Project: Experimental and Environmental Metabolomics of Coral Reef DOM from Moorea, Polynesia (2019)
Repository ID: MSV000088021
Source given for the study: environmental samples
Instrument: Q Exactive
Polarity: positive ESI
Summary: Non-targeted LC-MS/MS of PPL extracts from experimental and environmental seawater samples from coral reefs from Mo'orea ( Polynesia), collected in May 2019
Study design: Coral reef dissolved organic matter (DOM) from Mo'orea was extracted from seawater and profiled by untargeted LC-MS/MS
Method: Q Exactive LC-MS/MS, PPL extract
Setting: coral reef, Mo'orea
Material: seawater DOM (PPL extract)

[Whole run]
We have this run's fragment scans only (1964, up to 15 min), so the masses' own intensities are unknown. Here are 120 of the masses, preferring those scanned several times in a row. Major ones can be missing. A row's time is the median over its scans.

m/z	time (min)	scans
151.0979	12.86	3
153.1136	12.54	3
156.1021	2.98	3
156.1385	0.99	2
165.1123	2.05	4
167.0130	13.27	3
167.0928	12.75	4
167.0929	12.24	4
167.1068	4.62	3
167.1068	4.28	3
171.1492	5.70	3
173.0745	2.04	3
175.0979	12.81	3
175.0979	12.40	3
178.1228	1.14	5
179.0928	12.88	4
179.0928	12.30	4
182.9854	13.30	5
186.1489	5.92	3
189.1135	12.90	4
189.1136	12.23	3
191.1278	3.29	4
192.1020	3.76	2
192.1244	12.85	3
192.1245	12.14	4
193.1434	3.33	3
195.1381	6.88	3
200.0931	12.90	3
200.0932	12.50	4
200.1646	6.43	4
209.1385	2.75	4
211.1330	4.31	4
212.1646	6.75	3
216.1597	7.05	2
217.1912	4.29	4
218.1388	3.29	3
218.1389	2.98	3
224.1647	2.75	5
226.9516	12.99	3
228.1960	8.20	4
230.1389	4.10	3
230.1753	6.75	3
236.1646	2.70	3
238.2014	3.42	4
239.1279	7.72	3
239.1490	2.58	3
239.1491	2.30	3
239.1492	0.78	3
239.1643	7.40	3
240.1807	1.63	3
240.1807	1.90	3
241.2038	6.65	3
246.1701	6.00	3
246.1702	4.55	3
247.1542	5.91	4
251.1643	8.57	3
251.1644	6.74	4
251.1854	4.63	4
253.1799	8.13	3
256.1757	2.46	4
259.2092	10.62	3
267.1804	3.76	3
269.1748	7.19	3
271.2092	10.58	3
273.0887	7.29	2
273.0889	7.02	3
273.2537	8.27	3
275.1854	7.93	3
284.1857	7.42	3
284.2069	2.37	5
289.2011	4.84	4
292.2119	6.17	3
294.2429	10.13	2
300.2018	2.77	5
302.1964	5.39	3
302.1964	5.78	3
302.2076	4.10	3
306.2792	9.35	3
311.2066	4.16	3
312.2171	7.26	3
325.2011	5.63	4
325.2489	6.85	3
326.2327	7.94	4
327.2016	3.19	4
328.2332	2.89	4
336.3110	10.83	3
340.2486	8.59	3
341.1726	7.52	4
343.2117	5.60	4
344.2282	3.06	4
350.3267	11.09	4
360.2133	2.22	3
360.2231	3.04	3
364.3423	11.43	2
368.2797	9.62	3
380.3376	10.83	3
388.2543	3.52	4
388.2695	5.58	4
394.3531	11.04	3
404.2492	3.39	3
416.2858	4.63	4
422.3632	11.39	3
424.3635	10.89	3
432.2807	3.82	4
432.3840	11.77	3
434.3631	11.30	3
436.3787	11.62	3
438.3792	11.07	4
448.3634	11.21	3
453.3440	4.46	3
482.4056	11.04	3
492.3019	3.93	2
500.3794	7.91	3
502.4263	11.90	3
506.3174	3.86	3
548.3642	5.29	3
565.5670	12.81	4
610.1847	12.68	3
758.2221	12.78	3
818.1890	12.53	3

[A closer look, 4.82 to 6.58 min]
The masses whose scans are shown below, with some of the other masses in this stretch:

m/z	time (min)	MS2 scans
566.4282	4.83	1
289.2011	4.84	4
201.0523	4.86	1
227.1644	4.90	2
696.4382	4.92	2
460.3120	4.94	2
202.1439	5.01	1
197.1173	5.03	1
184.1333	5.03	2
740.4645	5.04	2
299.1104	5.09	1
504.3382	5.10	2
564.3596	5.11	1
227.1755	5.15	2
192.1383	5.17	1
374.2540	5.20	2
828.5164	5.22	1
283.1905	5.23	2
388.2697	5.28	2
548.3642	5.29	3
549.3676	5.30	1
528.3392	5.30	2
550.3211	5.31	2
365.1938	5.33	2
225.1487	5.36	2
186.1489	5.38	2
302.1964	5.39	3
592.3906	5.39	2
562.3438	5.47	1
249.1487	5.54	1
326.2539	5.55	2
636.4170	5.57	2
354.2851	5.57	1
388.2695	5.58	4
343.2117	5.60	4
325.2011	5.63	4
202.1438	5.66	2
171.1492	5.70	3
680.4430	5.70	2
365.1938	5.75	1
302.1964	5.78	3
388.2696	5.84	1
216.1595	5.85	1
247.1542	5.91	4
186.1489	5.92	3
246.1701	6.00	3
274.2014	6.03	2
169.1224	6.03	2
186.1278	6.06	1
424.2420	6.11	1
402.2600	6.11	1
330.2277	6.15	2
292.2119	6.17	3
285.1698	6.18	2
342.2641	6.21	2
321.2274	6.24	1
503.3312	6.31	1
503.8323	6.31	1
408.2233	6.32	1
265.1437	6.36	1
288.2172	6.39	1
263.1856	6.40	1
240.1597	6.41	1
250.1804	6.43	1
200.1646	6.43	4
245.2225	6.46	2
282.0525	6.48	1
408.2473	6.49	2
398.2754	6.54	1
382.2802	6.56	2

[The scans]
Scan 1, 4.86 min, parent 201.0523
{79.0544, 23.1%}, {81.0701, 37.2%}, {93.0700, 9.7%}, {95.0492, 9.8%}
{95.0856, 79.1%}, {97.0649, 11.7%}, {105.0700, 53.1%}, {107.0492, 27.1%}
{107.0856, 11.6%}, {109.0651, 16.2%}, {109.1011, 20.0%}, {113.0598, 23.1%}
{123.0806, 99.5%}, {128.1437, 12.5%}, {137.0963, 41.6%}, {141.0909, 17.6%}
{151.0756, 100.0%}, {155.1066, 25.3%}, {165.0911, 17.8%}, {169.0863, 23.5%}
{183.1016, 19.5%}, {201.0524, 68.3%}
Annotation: Fragments with one fitting formula: 113.0598 C6H9O2+, 109.0651 C7H9O+, 107.0492 C7H7O+, 105.0700 C8H9+, 97.0649 C6H9O+, 95.0492 C6H7O+, 93.0700 C7H9+, 81.0701 C6H9+, 79.0544 C6H7+.

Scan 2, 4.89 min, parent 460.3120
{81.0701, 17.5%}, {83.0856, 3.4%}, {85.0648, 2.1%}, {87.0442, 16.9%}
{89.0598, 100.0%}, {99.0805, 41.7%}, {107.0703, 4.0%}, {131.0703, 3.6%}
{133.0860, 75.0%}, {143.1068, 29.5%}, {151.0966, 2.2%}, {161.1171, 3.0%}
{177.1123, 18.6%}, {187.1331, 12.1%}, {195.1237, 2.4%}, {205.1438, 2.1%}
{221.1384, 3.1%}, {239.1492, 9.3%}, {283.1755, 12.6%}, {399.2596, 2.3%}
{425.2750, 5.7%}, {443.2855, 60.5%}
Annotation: C20H46NO10+; most likely C20H42O10 as [M+NH4]+. No structure assigned. (p = 1.00). Likely class: Organooxygen compounds.
Peak assignments: 81.0701: C6H9+; 87.0442: C4H7O2+; 89.0598: C4H9O2+; 99.0805: C6H11O+; 107.0703: C4H11O3+; 133.0860: C6H13O3+; 143.1068: C8H15O2+; 177.1123: C8H17O4+; 187.1331: C10H19O3+; 239.1492: C10H23O6+; 283.1755: C12H27O7+ (loss of C8H19NO3); 425.2750: C20H41O9+ (loss of H2O + NH3); 443.2855: C20H43O10+ (loss of NH3)

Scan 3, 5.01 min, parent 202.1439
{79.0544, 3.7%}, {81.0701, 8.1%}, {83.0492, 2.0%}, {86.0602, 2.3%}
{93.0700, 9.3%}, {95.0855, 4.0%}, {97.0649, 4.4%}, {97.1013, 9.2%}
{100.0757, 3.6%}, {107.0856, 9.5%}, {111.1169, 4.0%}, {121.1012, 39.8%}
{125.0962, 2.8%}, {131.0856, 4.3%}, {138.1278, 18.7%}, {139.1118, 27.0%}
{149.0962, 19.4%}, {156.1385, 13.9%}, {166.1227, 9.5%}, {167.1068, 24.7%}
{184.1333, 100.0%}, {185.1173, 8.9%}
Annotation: [M+H]+ of C10H19NO3; best candidate, uncertain: 10-amino-10-oxodecanoic acid, NC(=O)CCCCCCCCC(=O)O. (p = 0.62).
Structure candidates for C10H19NO3 [M+H]+, most likely first: 10-amino-10-oxodecanoic acid, NC(=O)CCCCCCCCC(=O)O: 62%; 8-amino-3,6-dimethyl-8-oxooctanoic acid, CC(CCC(C)CC(=O)O)CC(N)=O: 8%; other: 30%
Peak assignments: 81.0701: C6H9+ (loss of C4H11NO3); 93.0700: C7H9+; 97.0649: C6H9O+ (loss of C4H11NO2); 97.1013: C7H13+ (loss of C3H7NO3); 107.0856: C8H11+; 121.1012: C9H13+; 131.0856: C10H11+; 138.1278: C9H16N+ (loss of CH2O2 + H2O); 139.1118: C9H15O+ (loss of CH5NO2); 149.0962: C10H13O+ (loss of 2 H2O + NH3); 156.1385: C9H18NO+ (loss of CH2O2); 166.1227: C10H16NO+ (loss of 2 H2O); 167.1068: C10H15O2+ (loss of H2O + NH3); 184.1333: C10H18NO2+ (loss of H2O); 185.1173: C10H17O3+ (loss of NH3)

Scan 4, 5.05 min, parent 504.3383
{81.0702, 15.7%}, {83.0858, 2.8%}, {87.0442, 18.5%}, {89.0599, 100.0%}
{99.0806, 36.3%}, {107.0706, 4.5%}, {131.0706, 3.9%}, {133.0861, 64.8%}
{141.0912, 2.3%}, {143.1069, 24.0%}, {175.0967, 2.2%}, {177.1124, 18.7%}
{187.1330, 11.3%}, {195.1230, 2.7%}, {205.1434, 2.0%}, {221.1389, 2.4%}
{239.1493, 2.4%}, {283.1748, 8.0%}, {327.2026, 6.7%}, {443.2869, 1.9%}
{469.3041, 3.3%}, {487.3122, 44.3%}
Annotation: C22H50NO11+; most likely C22H46O11 as [M+NH4]+. No structure assigned. (p = 0.99). Likely class: Organooxygen compounds.
Peak assignments: 81.0702: C6H9+; 87.0442: C4H7O2+; 89.0599: C4H9O2+; 99.0806: C6H11O+; 107.0706: C4H11O3+; 133.0861: C6H13O3+; 143.1069: C8H15O2+; 177.1124: C8H17O4+; 187.1330: C10H19O3+; 283.1748: C12H27O7+; 327.2026: C14H31O8+ (loss of C8H19NO3); 487.3122: C22H47O11+ (loss of NH3)

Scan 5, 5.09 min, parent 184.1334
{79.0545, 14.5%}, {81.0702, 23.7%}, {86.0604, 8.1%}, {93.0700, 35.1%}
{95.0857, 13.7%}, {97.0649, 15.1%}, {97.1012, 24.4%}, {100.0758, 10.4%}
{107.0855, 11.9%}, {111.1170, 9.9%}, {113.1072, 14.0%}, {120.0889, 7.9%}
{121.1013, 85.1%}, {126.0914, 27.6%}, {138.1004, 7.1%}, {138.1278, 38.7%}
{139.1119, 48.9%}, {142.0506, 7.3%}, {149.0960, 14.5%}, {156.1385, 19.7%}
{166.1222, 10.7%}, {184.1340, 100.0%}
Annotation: Comes out with scan 3, and together they fit one molecule, C10H19NO3, as [M+H]+ there and [M+H-H2O]+ here. That would make the ion C10H18NO2+.
Peak assignments: 79.0545: C6H7+ (loss of C4H11NO2); 81.0702: C6H9+ (loss of C4H9NO2); 86.0604: C4H8NO+ (loss of C6H10O); 93.0700: C7H9+ (loss of C3H9NO2); 95.0857: C7H11+ (loss of C3H7NO2); 97.0649: C6H9O+ (loss of C4H9NO); 97.1012: C7H13+ (loss of C3H5NO2); 100.0758: C5H10NO+ (loss of C5H8O); 107.0855: C8H11+ (loss of C2H7NO2); 111.1170: C8H15+ (loss of C2H3NO2); 121.1013: C9H13+ (loss of CH5NO2); 126.0914: C7H12NO+ (loss of C3H6O); 138.1278: C9H16N+ (loss of CH2O2); 139.1119: C9H15O+ (loss of CH3NO); 149.0960: C10H13O+ (loss of H2O + NH3); 156.1385: C9H18NO+ (loss of CO); 166.1222: C10H16NO+ (loss of H2O); 184.1340: C10H18NO2+ (precursor)

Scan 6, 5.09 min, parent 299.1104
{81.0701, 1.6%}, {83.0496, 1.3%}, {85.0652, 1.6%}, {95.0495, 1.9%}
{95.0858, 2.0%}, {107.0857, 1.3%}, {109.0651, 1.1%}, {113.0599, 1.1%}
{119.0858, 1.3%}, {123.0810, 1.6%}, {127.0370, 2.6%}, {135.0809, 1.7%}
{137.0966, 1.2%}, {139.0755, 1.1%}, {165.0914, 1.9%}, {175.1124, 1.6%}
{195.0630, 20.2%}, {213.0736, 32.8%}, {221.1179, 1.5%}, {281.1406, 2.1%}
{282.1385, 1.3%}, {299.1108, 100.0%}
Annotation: C12H20NaO7+; most likely C12H20O7 as [M+Na]+. No structure assigned. (p = 0.97).
Structure candidates for C12H20O7 [M+Na]+, most likely first: 3R-[3R-(3R-Hydroxybutyryloxy)-butyryloxy)buteric acid, CC(O)CC(=O)OC(C)CC(=O)OC(C)CC(=O)O: 49%; other: 51%
Peak assignments: 81.0701: C6H9+; 85.0652: C5H9O+; 95.0495: C6H7O+; 95.0858: C7H11+; 107.0857: C8H11+ (loss of C4H9NaO7); 123.0810: C8H11O+ (loss of C4H9NaO6); 127.0370: C4H8NaO3+ (loss of C8H12O4); 135.0809: C9H11O+; 165.0914: C10H13O2+; 195.0630: C8H12NaO4+ (loss of C4H8O3); 213.0736: C8H14NaO5+ (loss of C4H6O2); 299.1108: C12H20NaO7+ (precursor)

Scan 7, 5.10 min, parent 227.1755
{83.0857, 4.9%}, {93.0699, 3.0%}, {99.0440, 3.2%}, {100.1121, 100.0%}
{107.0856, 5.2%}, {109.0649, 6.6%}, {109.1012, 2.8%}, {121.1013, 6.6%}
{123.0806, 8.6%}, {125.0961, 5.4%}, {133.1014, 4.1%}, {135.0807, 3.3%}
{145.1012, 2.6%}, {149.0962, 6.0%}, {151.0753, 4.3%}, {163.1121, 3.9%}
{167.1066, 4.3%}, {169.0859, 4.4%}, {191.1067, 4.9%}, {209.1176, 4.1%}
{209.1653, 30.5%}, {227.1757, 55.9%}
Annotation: Ion formula C12H23N2O2+; adduct and structure open. (p = 1.00).
Peak assignments: 83.0857: C6H11+ (loss of C6H12N2O2); 100.1121: C6H14N+ (loss of C6H9NO2); 107.0856: C8H11+ (loss of C4H12N2O2); 109.0649: C7H9O+ (loss of C5H14N2O); 121.1013: C9H13+ (loss of C3H10N2O2); 123.0806: C8H11O+ (loss of C4H12N2O); 125.0961: C8H13O+ (loss of C4H10N2O); 133.1014: C10H13+; 149.0962: C10H13O+; 167.1066: C10H15O2+ (loss of C2H8N2); 209.1653: C12H21N2O+ (loss of H2O); 227.1757: C12H23N2O2+ (precursor)

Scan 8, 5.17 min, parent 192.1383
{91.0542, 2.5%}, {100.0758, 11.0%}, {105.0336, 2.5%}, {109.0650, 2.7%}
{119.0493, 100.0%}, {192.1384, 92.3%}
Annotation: DEET, CCN(CC)C(=O)c1cccc(C)c1; C12H17NO, [M+H]+. No standard was run. (p = 0.94). Likely class: Benzene and substituted derivatives.
Structure candidates for C12H17NO [M+H]+, most likely first: DEET, CCN(CC)C(=O)c1cccc(C)c1: 94%; other: 6%
Peak assignments: 100.0758: C5H10NO+ (loss of C7H8); 119.0493: C8H7O+ (loss of C4H11N); 192.1384: C12H18NO+ (precursor)

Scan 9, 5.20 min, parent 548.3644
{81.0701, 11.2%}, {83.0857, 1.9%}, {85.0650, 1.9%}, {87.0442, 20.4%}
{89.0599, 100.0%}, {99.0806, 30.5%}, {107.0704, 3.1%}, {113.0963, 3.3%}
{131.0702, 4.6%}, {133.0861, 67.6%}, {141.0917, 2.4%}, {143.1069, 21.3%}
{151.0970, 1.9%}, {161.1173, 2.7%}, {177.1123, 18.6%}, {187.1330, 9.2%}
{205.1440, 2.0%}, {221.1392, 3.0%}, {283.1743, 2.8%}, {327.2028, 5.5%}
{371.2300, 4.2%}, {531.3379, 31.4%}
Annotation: C24H54NO12+; most likely C24H50O12 as [M+NH4]+. No structure assigned. (p = 0.99). Likely class: Organooxygen compounds.
Peak assignments: 81.0701: C6H9+; 87.0442: C4H7O2+; 89.0599: C4H9O2+; 99.0806: C6H11O+; 131.0702: C6H11O3+; 133.0861: C6H13O3+; 143.1069: C8H15O2+; 177.1123: C8H17O4+; 187.1330: C10H19O3+; 531.3379: C24H51O12+ (loss of NH3)

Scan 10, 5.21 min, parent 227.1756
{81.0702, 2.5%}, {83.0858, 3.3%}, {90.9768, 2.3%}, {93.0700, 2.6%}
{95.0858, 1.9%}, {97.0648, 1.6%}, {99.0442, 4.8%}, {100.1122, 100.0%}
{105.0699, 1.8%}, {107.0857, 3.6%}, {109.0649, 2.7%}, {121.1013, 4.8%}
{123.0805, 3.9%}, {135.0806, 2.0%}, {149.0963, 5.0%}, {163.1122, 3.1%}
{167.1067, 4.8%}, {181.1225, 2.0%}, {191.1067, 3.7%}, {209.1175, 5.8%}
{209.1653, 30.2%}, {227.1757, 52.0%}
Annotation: Ion formula C12H23N2O2+; adduct and structure open. (p = 1.00).
Peak assignments: 99.0442: C5H7O2+ (loss of C7H16N2); 100.1122: C6H14N+ (loss of C6H9NO2); 121.1013: C9H13+ (loss of C3H10N2O2); 149.0963: C10H13O+; 167.1067: C10H15O2+ (loss of C2H8N2); 209.1653: C12H21N2O+ (loss of H2O); 227.1757: C12H23N2O2+ (precursor)

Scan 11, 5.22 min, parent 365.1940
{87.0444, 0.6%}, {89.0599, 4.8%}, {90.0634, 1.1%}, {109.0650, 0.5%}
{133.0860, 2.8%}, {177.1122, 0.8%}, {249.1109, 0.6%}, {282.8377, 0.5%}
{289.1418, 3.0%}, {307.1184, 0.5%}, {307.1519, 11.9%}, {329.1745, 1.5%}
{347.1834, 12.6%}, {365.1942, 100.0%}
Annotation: C18H30NaO6+; most likely C18H30O6 as [M+Na]+. No structure assigned. (p = 0.95).
Structure candidates for C18H30O6 [M+Na]+, most likely first: 2,3-Dinor-TXB2 (LMFA03030003), CCCCCC(O)C=CC1OC(O)CC(O)C1CC=CCC(=O)O: 6%; 2,3-Dinor-6-keto-prostaglandin F1 a, CCCCCC(O)C=CC1C(O)CC(O)C1CC(=O)CCC(=O)O: 5%; other: 89%
Peak assignments: 87.0444: C4H7O2+; 89.0599: C4H9O2+; 109.0650: C7H9O+; 133.0860: C6H13O3+; 177.1122: C8H17O4+ (loss of C10H13NaO2); 249.1109: C12H18NaO4+ (loss of C6H12O2); 289.1418: C15H22NaO4+ (loss of C3H8O2); 307.1519: C15H24NaO5+ (loss of C3H6O); 347.1834: C18H28NaO5+ (loss of H2O); 365.1942: C18H30NaO6+ (precursor)

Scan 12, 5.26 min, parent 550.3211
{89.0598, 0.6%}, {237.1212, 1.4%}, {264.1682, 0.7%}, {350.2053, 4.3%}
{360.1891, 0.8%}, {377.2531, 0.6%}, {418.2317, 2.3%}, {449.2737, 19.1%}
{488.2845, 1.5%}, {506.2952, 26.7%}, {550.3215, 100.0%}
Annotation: C25H45N5NaO7+; most likely C25H45N5O7 as [M+Na]+. No structure assigned. (p = 0.98).
Peak assignments: 237.1212: C10H18N2NaO3+; 350.2053: C16H29N3NaO4+; 418.2317: C20H33N3NaO5+ (loss of C5H12N2O2); 449.2737: C21H38N4NaO5+ (loss of C4H7NO2); 488.2845: C23H39N5NaO5+ (loss of C2H6O2); 506.2952: C23H41N5NaO6+ (loss of C2H4O); 550.3215: C25H45N5NaO7+ (precursor)

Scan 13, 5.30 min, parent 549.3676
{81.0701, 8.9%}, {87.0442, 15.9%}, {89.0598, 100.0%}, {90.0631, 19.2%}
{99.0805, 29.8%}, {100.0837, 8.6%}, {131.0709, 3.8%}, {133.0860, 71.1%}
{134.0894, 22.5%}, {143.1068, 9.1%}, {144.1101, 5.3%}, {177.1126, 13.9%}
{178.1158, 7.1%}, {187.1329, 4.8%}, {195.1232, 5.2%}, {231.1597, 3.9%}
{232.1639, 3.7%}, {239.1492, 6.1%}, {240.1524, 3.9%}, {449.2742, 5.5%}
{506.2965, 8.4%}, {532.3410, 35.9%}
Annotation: C24H54NO12+; most likely C24H50O12 as [M+NH4]+. No structure assigned. The selected precursor is its M+1 isotope peak. (p = 0.93)

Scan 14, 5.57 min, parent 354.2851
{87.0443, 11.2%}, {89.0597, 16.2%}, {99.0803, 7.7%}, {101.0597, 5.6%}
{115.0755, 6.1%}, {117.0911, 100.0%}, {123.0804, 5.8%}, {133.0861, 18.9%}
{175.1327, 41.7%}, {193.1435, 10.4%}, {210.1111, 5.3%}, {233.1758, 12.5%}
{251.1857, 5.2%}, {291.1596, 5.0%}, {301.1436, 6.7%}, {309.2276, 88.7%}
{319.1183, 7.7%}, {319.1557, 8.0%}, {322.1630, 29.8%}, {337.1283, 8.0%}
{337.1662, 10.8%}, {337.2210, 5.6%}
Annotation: C17H40NO6+; most likely C17H36O6 as [M+NH4]+. No structure assigned. (p = 0.91). Likely class: Organooxygen compounds.
Structure candidates for C17H36O6 [M+NH4]+, most likely first: CCOCC(C)OCC(C)OCC(C)OCC(C)OCC(C)O: 43%; CCOC(C)COC(C)COC(C)COC(C)COC(C)CO: 11%; CCOCCCOCCCOCCCOCCCOCCCO (in silico): 3%; other: 43%
Peak assignments: 87.0443: C4H7O2+; 89.0597: C4H9O2+; 99.0803: C6H11O+; 101.0597: C5H9O2+; 115.0755: C6H11O2+; 117.0911: C6H13O2+; 123.0804: C8H11O+; 133.0861: C6H13O3+; 175.1327: C9H19O3+; 193.1435: C9H21O4+ (loss of C8H19NO2); 251.1857: C12H27O5+ (loss of C5H13NO); 309.2276: C15H33O6+ (loss of C2H7N)

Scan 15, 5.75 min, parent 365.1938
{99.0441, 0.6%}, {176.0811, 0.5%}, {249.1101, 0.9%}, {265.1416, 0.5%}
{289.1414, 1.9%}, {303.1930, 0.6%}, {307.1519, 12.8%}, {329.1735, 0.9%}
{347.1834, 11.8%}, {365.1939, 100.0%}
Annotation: C18H30NaO6+; most likely C18H30O6 as [M+Na]+. No structure assigned. (p = 0.98).
Structure candidates for C18H30O6 [M+Na]+, most likely first: 2,3-Dinor-TXB2 (LMFA03030003), CCCCCC(O)C=CC1OC(O)CC(O)C1CC=CCC(=O)O: 6%; 2,3-Dinor-6-keto-prostaglandin F1 a, CCCCCC(O)C=CC1C(O)CC(O)C1CC(=O)CCC(=O)O: 5%; other: 89%
Peak assignments: 99.0441: C5H7O2+; 249.1101: C12H18NaO4+ (loss of C6H12O2); 265.1416: C13H22NaO4+ (loss of C5H8O2); 289.1414: C15H22NaO4+ (loss of C3H8O2); 303.1930: C17H28NaO3+ (loss of CH2O3); 307.1519: C15H24NaO5+ (loss of C3H6O); 347.1834: C18H28NaO5+ (loss of H2O); 365.1939: C18H30NaO6+ (precursor)

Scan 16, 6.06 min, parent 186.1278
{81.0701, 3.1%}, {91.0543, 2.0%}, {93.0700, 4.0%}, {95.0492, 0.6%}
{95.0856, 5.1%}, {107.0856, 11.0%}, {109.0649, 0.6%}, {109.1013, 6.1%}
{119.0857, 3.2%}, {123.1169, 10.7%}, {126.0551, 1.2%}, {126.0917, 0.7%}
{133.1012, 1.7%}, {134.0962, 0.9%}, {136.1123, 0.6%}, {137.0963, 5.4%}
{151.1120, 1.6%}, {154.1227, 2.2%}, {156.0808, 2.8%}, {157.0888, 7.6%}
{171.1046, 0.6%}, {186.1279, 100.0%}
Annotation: C13H16N+; most likely C13H15N as [M+H]+. No structure assigned. (p = 0.85).
Peak assignments: 81.0701: C6H9+ (loss of C7H7N); 91.0543: C7H7+ (loss of C6H9N); 93.0700: C7H9+ (loss of C6H7N); 95.0856: C7H11+ (loss of C6H5N); 107.0856: C8H11+ (loss of C5H5N); 109.1013: C8H13+ (loss of C5H3N); 119.0857: C9H11+ (loss of C4H5N); 133.1012: C10H13+ (loss of C3H3N); 134.0962: C9H12N+ (loss of C4H4); 136.1123: C9H14N+ (loss of C4H2); 156.0808: C11H10N+ (loss of C2H6); 157.0888: C11H11N+•; 186.1279: C13H16N+ (precursor)

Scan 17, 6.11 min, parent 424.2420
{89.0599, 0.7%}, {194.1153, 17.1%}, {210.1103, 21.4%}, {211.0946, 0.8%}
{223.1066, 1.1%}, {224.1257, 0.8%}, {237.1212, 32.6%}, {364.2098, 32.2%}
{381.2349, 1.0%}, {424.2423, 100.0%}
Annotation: C19H35N3NaO6+; most likely C19H35N3O6 as [M+Na]+. No structure assigned. (p = 0.98).
Peak assignments: 194.1153: C9H17NNaO2+; 210.1103: C9H17NNaO3+; 237.1212: C10H18N2NaO3+ (loss of C9H17NO3); 364.2098: C18H31NNaO5+ (loss of CH4N2O); 424.2423: C19H35N3NaO6+ (precursor)

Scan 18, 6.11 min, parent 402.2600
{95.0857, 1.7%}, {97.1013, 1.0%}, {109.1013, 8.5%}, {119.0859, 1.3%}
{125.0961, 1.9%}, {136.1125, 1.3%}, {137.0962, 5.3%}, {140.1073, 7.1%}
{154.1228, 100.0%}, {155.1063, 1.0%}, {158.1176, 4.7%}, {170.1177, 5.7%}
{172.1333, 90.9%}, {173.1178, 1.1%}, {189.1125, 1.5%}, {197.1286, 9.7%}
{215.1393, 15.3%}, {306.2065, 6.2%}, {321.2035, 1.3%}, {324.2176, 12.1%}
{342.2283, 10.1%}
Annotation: Comes out with scan 17, and together they fit one molecule, C19H35N3O6, as [M+Na]+ there and [M+H]+ here. The ion is then C19H36N3O6+.
Peak assignments: 109.1013: C8H13+; 137.0962: C9H13O+; 140.1073: C8H14NO+; 154.1228: C9H16NO+; 158.1176: C8H16NO2+; 170.1177: C9H16NO2+; 172.1333: C9H18NO2+; 197.1286: C10H17N2O2+; 215.1393: C10H19N2O3+ (loss of C9H17NO3); 306.2065: C18H28NO3+; 324.2176: C18H30NO4+ (loss of CH6N2O2); 342.2283: C18H32NO5+ (loss of CH4N2O)

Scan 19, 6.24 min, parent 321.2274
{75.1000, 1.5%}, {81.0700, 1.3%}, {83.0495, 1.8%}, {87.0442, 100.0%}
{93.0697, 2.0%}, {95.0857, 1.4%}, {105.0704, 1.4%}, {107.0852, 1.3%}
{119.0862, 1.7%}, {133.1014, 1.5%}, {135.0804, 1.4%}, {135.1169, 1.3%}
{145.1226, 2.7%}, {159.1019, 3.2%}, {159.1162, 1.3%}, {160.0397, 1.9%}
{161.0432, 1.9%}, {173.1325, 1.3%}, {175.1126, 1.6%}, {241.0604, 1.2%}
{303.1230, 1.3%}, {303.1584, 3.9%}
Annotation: C16H33O6+; most likely C16H32O6 as [M+H]+. No structure assigned. (p = 0.85).
Peak assignments: 87.0442: C4H7O2+

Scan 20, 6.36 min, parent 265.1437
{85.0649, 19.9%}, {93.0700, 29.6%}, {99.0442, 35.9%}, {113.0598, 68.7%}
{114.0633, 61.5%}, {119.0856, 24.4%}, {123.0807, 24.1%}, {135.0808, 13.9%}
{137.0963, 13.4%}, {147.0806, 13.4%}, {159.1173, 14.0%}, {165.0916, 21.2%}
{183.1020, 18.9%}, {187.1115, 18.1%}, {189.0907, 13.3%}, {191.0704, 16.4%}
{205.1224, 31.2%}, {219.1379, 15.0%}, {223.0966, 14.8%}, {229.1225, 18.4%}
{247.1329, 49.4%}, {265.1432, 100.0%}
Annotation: Ion formula C15H21O4+; adduct and structure open. (p = 1.00).
Peak assignments: 85.0649: C5H9O+ (loss of C10H12O3); 93.0700: C7H9+ (loss of C8H12O4); 99.0442: C5H7O2+ (loss of C10H14O2); 113.0598: C6H9O2+ (loss of C9H12O2); 119.0856: C9H11+ (loss of C6H10O4); 123.0807: C8H11O+ (loss of C7H10O3); 135.0808: C9H11O+ (loss of C6H10O3); 137.0963: C9H13O+ (loss of C6H8O3); 147.0806: C10H11O+ (loss of C5H10O3); 159.1173: C12H15+ (loss of C3H6O4); 165.0916: C10H13O2+ (loss of C5H8O2); 183.1020: C10H15O3+ (loss of C5H6O); 187.1115: C13H15O+ (loss of C2H6O3); 189.0907: C12H13O2+ (loss of C3H8O2); 191.0704: C11H11O3+ (loss of C4H10O); 205.1224: C13H17O2+ (loss of C2H4O2); 219.1379: C14H19O2+ (loss of CH2O2); 223.0966: C12H15O4+ (loss of C3H6); 229.1225: C15H17O2+ (loss of 2 H2O); 247.1329: C15H19O3+ (loss of H2O); 265.1432: C15H21O4+ (precursor)

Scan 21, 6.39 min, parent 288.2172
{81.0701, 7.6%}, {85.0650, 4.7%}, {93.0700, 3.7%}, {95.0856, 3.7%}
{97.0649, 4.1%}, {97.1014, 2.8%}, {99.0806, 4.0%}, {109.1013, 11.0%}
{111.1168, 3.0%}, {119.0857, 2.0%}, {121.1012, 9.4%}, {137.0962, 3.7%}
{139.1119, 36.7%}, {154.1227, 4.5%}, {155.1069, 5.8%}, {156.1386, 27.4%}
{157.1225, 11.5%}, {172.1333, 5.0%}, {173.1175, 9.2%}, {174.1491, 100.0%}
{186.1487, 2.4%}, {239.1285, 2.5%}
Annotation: Ion formula C15H30NO4+; adduct and structure open. (p = 0.99).
Peak assignments: 81.0701: C6H9+; 85.0650: C5H9O+; 97.0649: C6H9O+ (loss of C9H21NO3); 109.1013: C8H13+ (loss of C7H17NO4); 121.1012: C9H13+; 139.1119: C9H15O+ (loss of C6H15NO3); 154.1227: C9H16NO+ (loss of C6H14O3); 155.1069: C9H15O2+ (loss of C6H15NO2); 156.1386: C9H18NO+ (loss of C6H12O3); 157.1225: C9H17O2+ (loss of C6H13NO2); 172.1333: C9H18NO2+ (loss of C6H12O2); 173.1175: C9H17O3+ (loss of C6H13NO); 174.1491: C9H20NO2+ (loss of C6H10O2)

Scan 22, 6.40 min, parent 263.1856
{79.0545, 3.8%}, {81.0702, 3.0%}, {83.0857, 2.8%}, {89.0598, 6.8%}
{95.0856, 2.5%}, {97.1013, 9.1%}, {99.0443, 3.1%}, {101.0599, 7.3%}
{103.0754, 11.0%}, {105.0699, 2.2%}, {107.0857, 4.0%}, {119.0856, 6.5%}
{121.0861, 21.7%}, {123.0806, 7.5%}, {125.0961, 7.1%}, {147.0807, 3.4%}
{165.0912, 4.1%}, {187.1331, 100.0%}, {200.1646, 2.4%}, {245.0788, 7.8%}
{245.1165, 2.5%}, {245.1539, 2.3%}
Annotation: C13H27O5+; most likely C13H26O5 as [M+H]+. No structure assigned. (p = 0.98). Likely class: Fatty Acyls.
Structure candidates for C13H26O5 [M+H]+, most likely first: COCCOCCOC(=O)CCCCCCCO (in silico): 17%; other: 83%
Peak assignments: 89.0598: C4H9O2+ (loss of C9H18O3); 97.1013: C7H13+ (loss of C6H14O5); 101.0599: C5H9O2+ (loss of C8H18O3); 103.0754: C5H11O2+ (loss of C8H16O3); 119.0856: C9H11+; 121.0861: C5H13O3+ (loss of C8H14O2); 123.0806: C8H11O+; 125.0961: C8H13O+; 165.0912: C10H13O2+; 187.1331: C10H19O3+ (loss of C3H8O2)

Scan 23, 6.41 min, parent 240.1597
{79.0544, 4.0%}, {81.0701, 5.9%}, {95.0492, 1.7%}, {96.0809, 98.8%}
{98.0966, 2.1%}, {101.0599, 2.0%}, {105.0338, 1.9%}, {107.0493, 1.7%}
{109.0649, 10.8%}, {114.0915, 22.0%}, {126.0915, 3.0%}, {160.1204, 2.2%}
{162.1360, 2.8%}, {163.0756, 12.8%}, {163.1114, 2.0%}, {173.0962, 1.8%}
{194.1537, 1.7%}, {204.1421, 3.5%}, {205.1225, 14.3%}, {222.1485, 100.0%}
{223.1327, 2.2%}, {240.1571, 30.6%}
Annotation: Ion formula C13H22NO3+; adduct and structure open. (p = 1.00).
Peak assignments: 81.0701: C6H9+ (loss of C7H13NO3); 96.0809: C6H10N+ (loss of C7H12O3); 109.0649: C7H9O+ (loss of C6H13NO2); 114.0915: C6H12NO+ (loss of C7H10O2); 163.0756: C10H11O2+; 205.1225: C13H17O2+ (loss of H2O + NH3); 222.1485: C13H20NO2+ (loss of H2O); 240.1571: C13H22NO3+ (precursor)

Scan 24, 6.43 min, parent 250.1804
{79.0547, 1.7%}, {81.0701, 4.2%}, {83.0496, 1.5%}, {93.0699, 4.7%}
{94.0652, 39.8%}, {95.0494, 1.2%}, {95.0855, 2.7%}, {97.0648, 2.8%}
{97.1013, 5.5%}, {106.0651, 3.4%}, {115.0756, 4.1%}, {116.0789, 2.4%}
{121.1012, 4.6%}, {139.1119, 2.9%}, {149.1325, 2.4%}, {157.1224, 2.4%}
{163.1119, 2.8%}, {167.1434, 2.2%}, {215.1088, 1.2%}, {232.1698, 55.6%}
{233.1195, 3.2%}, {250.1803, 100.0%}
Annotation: C15H24NO2+; most likely C15H23NO2 as [M+H]+. No structure assigned. (p = 0.95).
Structure candidates for C15H23NO2 [M+H]+, most likely first: 9-anilinononanoic acid, O=C(O)CCCCCCCCNc1ccccc1: 39%; 9-hydroxy-N-phenylnonanamide, O=C(CCCCCCCCO)Nc1ccccc1: 4%; other: 57%
Peak assignments: 81.0701: C6H9+ (loss of C9H15NO2); 93.0699: C7H9+ (loss of C8H15NO2); 94.0652: C6H8N+ (loss of C9H16O2); 95.0855: C7H11+ (loss of C8H13NO2); 97.0648: C6H9O+ (loss of C9H15NO); 97.1013: C7H13+ (loss of C8H11NO2); 106.0651: C7H8N+ (loss of C8H16O2); 115.0756: C6H11O2+ (loss of C9H13N); 121.1012: C9H13+ (loss of C6H11NO2); 139.1119: C9H15O+ (loss of C6H9NO); 149.1325: C11H17+ (loss of C4H7NO2); 157.1224: C9H17O2+ (loss of C6H7N); 163.1119: C11H15O+ (loss of C4H9NO); 232.1698: C15H22NO+ (loss of H2O); 250.1803: C15H24NO2+ (precursor)

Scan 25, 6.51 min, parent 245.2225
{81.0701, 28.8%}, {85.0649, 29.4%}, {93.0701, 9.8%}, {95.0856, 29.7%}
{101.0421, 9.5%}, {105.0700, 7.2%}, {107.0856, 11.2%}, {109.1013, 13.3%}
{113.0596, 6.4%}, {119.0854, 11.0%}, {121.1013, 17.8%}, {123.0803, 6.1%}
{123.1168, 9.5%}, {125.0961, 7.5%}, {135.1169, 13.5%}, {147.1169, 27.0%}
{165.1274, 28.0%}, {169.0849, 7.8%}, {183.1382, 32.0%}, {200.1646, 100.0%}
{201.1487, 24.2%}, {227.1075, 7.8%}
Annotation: Ion formula C13H29N2O2+; adduct and structure open. Another ion of the same compound would help confirm this. (p = 0.95).
Peak assignments: 81.0701: C6H9+; 85.0649: C5H9O+ (loss of C8H20N2O); 93.0701: C7H9+; 95.0856: C7H11+; 105.0700: C8H9+; 107.0856: C8H11+; 109.1013: C8H13+; 113.0596: C6H9O2+; 119.0854: C9H11+; 121.1013: C9H13+; 123.0803: C8H11O+; 123.1168: C9H15+; 125.0961: C8H13O+; 135.1169: C10H15+; 200.1646: C11H22NO2+ (loss of C2H7N)

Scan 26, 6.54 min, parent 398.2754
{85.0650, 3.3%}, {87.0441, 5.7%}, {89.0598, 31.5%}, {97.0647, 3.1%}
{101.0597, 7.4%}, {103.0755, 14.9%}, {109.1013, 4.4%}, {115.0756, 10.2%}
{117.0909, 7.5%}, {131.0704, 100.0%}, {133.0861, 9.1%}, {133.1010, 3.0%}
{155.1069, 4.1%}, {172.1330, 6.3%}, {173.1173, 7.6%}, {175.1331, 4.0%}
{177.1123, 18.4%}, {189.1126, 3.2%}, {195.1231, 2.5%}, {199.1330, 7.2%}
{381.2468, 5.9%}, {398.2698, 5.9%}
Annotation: C18H40NO8+; most likely C18H36O8 as [M+NH4]+. No structure assigned. (p = 0.93).
Peak assignments: 87.0441: C4H7O2+; 89.0598: C4H9O2+; 101.0597: C5H9O2+; 103.0755: C5H11O2+; 109.1013: C8H13+; 115.0756: C6H11O2+; 117.0909: C6H13O2+; 131.0704: C6H11O3+; 133.0861: C6H13O3+; 155.1069: C9H15O2+; 172.1330: C9H18NO2+; 173.1173: C9H17O3+; 175.1331: C9H19O3+; 177.1123: C8H17O4+; 199.1330: C11H19O3+

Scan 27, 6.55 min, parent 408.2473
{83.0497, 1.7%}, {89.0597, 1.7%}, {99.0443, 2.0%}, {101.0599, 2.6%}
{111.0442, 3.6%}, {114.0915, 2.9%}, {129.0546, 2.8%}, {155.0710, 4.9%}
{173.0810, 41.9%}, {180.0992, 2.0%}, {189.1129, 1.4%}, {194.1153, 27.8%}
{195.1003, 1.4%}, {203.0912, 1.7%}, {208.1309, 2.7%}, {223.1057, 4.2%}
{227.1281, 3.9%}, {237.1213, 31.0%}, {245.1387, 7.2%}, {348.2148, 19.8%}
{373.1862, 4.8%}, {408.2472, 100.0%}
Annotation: C19H35N3NaO5+; most likely C19H35N3O5 as [M+Na]+. No structure assigned. (p = 0.92).
Peak assignments: 83.0497: C5H7O+; 99.0443: C5H7O2+; 101.0599: C5H9O2+; 111.0442: C6H7O2+; 114.0915: C6H12NO+; 129.0546: C6H9O3+; 155.0710: C8H11O3+; 173.0810: C8H13O4+; 180.0992: C8H15NNaO2+; 194.1153: C9H17NNaO2+; 203.0912: C9H15O5+; 208.1309: C10H19NNaO2+; 223.1057: C9H16N2NaO3+ (loss of C10H19NO2); 227.1281: C12H19O4+ (loss of C7H16N3NaO); 237.1213: C10H18N2NaO3+ (loss of C9H17NO2); 245.1387: C12H21O5+ (loss of C7H14N3Na); 348.2148: C18H31NNaO4+ (loss of CH4N2O); 408.2472: C19H35N3NaO5+ (precursor)

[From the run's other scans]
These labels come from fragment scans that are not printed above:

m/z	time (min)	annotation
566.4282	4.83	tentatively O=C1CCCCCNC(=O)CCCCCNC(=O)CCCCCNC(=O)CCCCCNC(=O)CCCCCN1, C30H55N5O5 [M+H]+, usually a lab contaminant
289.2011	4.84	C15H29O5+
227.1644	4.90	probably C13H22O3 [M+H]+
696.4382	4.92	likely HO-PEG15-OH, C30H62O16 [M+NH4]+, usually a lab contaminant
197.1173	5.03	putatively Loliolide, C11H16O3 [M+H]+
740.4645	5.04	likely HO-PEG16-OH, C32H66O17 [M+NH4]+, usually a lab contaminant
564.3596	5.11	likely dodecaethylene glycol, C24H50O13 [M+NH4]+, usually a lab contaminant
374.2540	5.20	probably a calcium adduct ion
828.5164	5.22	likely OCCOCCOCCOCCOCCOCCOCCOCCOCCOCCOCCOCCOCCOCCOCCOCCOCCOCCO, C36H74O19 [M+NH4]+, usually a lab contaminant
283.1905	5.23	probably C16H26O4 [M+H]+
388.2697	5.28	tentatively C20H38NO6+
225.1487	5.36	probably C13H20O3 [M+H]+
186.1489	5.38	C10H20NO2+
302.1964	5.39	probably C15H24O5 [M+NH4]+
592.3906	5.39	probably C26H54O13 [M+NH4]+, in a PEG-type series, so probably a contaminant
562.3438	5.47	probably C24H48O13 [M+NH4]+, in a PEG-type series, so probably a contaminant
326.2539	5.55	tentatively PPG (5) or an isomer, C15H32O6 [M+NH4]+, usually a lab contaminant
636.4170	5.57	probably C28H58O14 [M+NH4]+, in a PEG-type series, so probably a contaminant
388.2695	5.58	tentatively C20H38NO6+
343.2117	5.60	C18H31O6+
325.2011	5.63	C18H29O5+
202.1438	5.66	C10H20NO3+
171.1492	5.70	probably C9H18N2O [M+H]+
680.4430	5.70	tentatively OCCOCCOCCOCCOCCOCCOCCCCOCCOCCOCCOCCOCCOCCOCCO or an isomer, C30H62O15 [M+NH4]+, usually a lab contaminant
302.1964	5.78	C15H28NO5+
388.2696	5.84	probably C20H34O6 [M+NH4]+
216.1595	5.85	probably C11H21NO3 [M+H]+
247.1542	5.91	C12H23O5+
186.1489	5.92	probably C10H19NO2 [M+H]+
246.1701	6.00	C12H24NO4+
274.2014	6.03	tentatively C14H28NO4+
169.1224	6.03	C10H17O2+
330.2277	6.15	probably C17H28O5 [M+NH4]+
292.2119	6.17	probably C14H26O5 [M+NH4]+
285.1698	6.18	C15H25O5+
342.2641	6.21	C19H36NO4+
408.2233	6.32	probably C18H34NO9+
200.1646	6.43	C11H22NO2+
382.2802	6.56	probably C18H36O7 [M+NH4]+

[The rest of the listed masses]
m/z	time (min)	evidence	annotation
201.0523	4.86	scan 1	no label
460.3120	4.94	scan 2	probably C20H42O10 [M+NH4]+, in a PEG-type series, so probably a contaminant
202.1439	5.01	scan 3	tentatively 10-amino-10-oxodecanoic acid, C10H19NO3 [M+H]+
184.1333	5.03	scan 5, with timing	probably [M+H-H2O]+ of the molecule that gives 202.1439 (tentatively 10-amino-10-oxodecanoic acid)
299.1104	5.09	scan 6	probably C12H20O7 [M+Na]+
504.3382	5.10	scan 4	probably C22H46O11 [M+NH4]+, in a PEG-type series, so probably a contaminant
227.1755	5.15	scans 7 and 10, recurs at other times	C12H23N2O2+ (perhaps background, or a peak's tail)
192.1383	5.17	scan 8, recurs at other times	DEET, C12H17NO [M+H]+ (perhaps background, or a peak's tail)
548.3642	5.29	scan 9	probably C24H50O12 [M+NH4]+, in a PEG-type series, so probably a contaminant
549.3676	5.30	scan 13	perhaps an isotope peak of C24H54NO12+
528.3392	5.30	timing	probably [M+H]+ of the molecule that gives 550.3211 (C25H45N5O7)
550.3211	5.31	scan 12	probably C25H45N5O7 [M+Na]+
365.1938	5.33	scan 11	probably C18H30O6 [M+Na]+
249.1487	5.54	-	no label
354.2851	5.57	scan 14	probably C17H36O6 [M+NH4]+
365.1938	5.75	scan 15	probably C18H30O6 [M+Na]+
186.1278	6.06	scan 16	probably C13H15N [M+H]+
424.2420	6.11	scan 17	probably C19H35N3O6 [M+Na]+
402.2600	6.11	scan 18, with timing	probably [M+H]+ of the molecule that gives 424.2420 (C19H35N3O6)
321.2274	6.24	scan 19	probably C16H32O6 [M+H]+
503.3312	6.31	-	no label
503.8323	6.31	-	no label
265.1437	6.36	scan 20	C15H21O4+
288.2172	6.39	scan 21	C15H30NO4+
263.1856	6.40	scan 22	probably C13H26O5 [M+H]+
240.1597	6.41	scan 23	C13H22NO3+
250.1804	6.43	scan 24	probably C15H23NO2 [M+H]+
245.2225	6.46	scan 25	probably C13H29N2O2+
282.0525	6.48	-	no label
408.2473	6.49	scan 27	probably C19H35N3O5 [M+Na]+
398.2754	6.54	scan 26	probably C18H36O8 [M+NH4]+

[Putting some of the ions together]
- At 5.01 min, 2 masses probably come from one molecule, tentatively 10-amino-10-oxodecanoic acid (C10H19NO3): 202.1439 [M+H]+ and 184.1333 [M+H-H2O]+.
- At 5.31 min, 2 masses probably come from one molecule, C25H45N5O7: 550.3211 [M+Na]+ and 528.3392 [M+H]+.
- At 6.11 min, 2 masses probably come from one molecule, C19H35N3O6: 424.2420 [M+Na]+ and 402.2600 [M+H]+.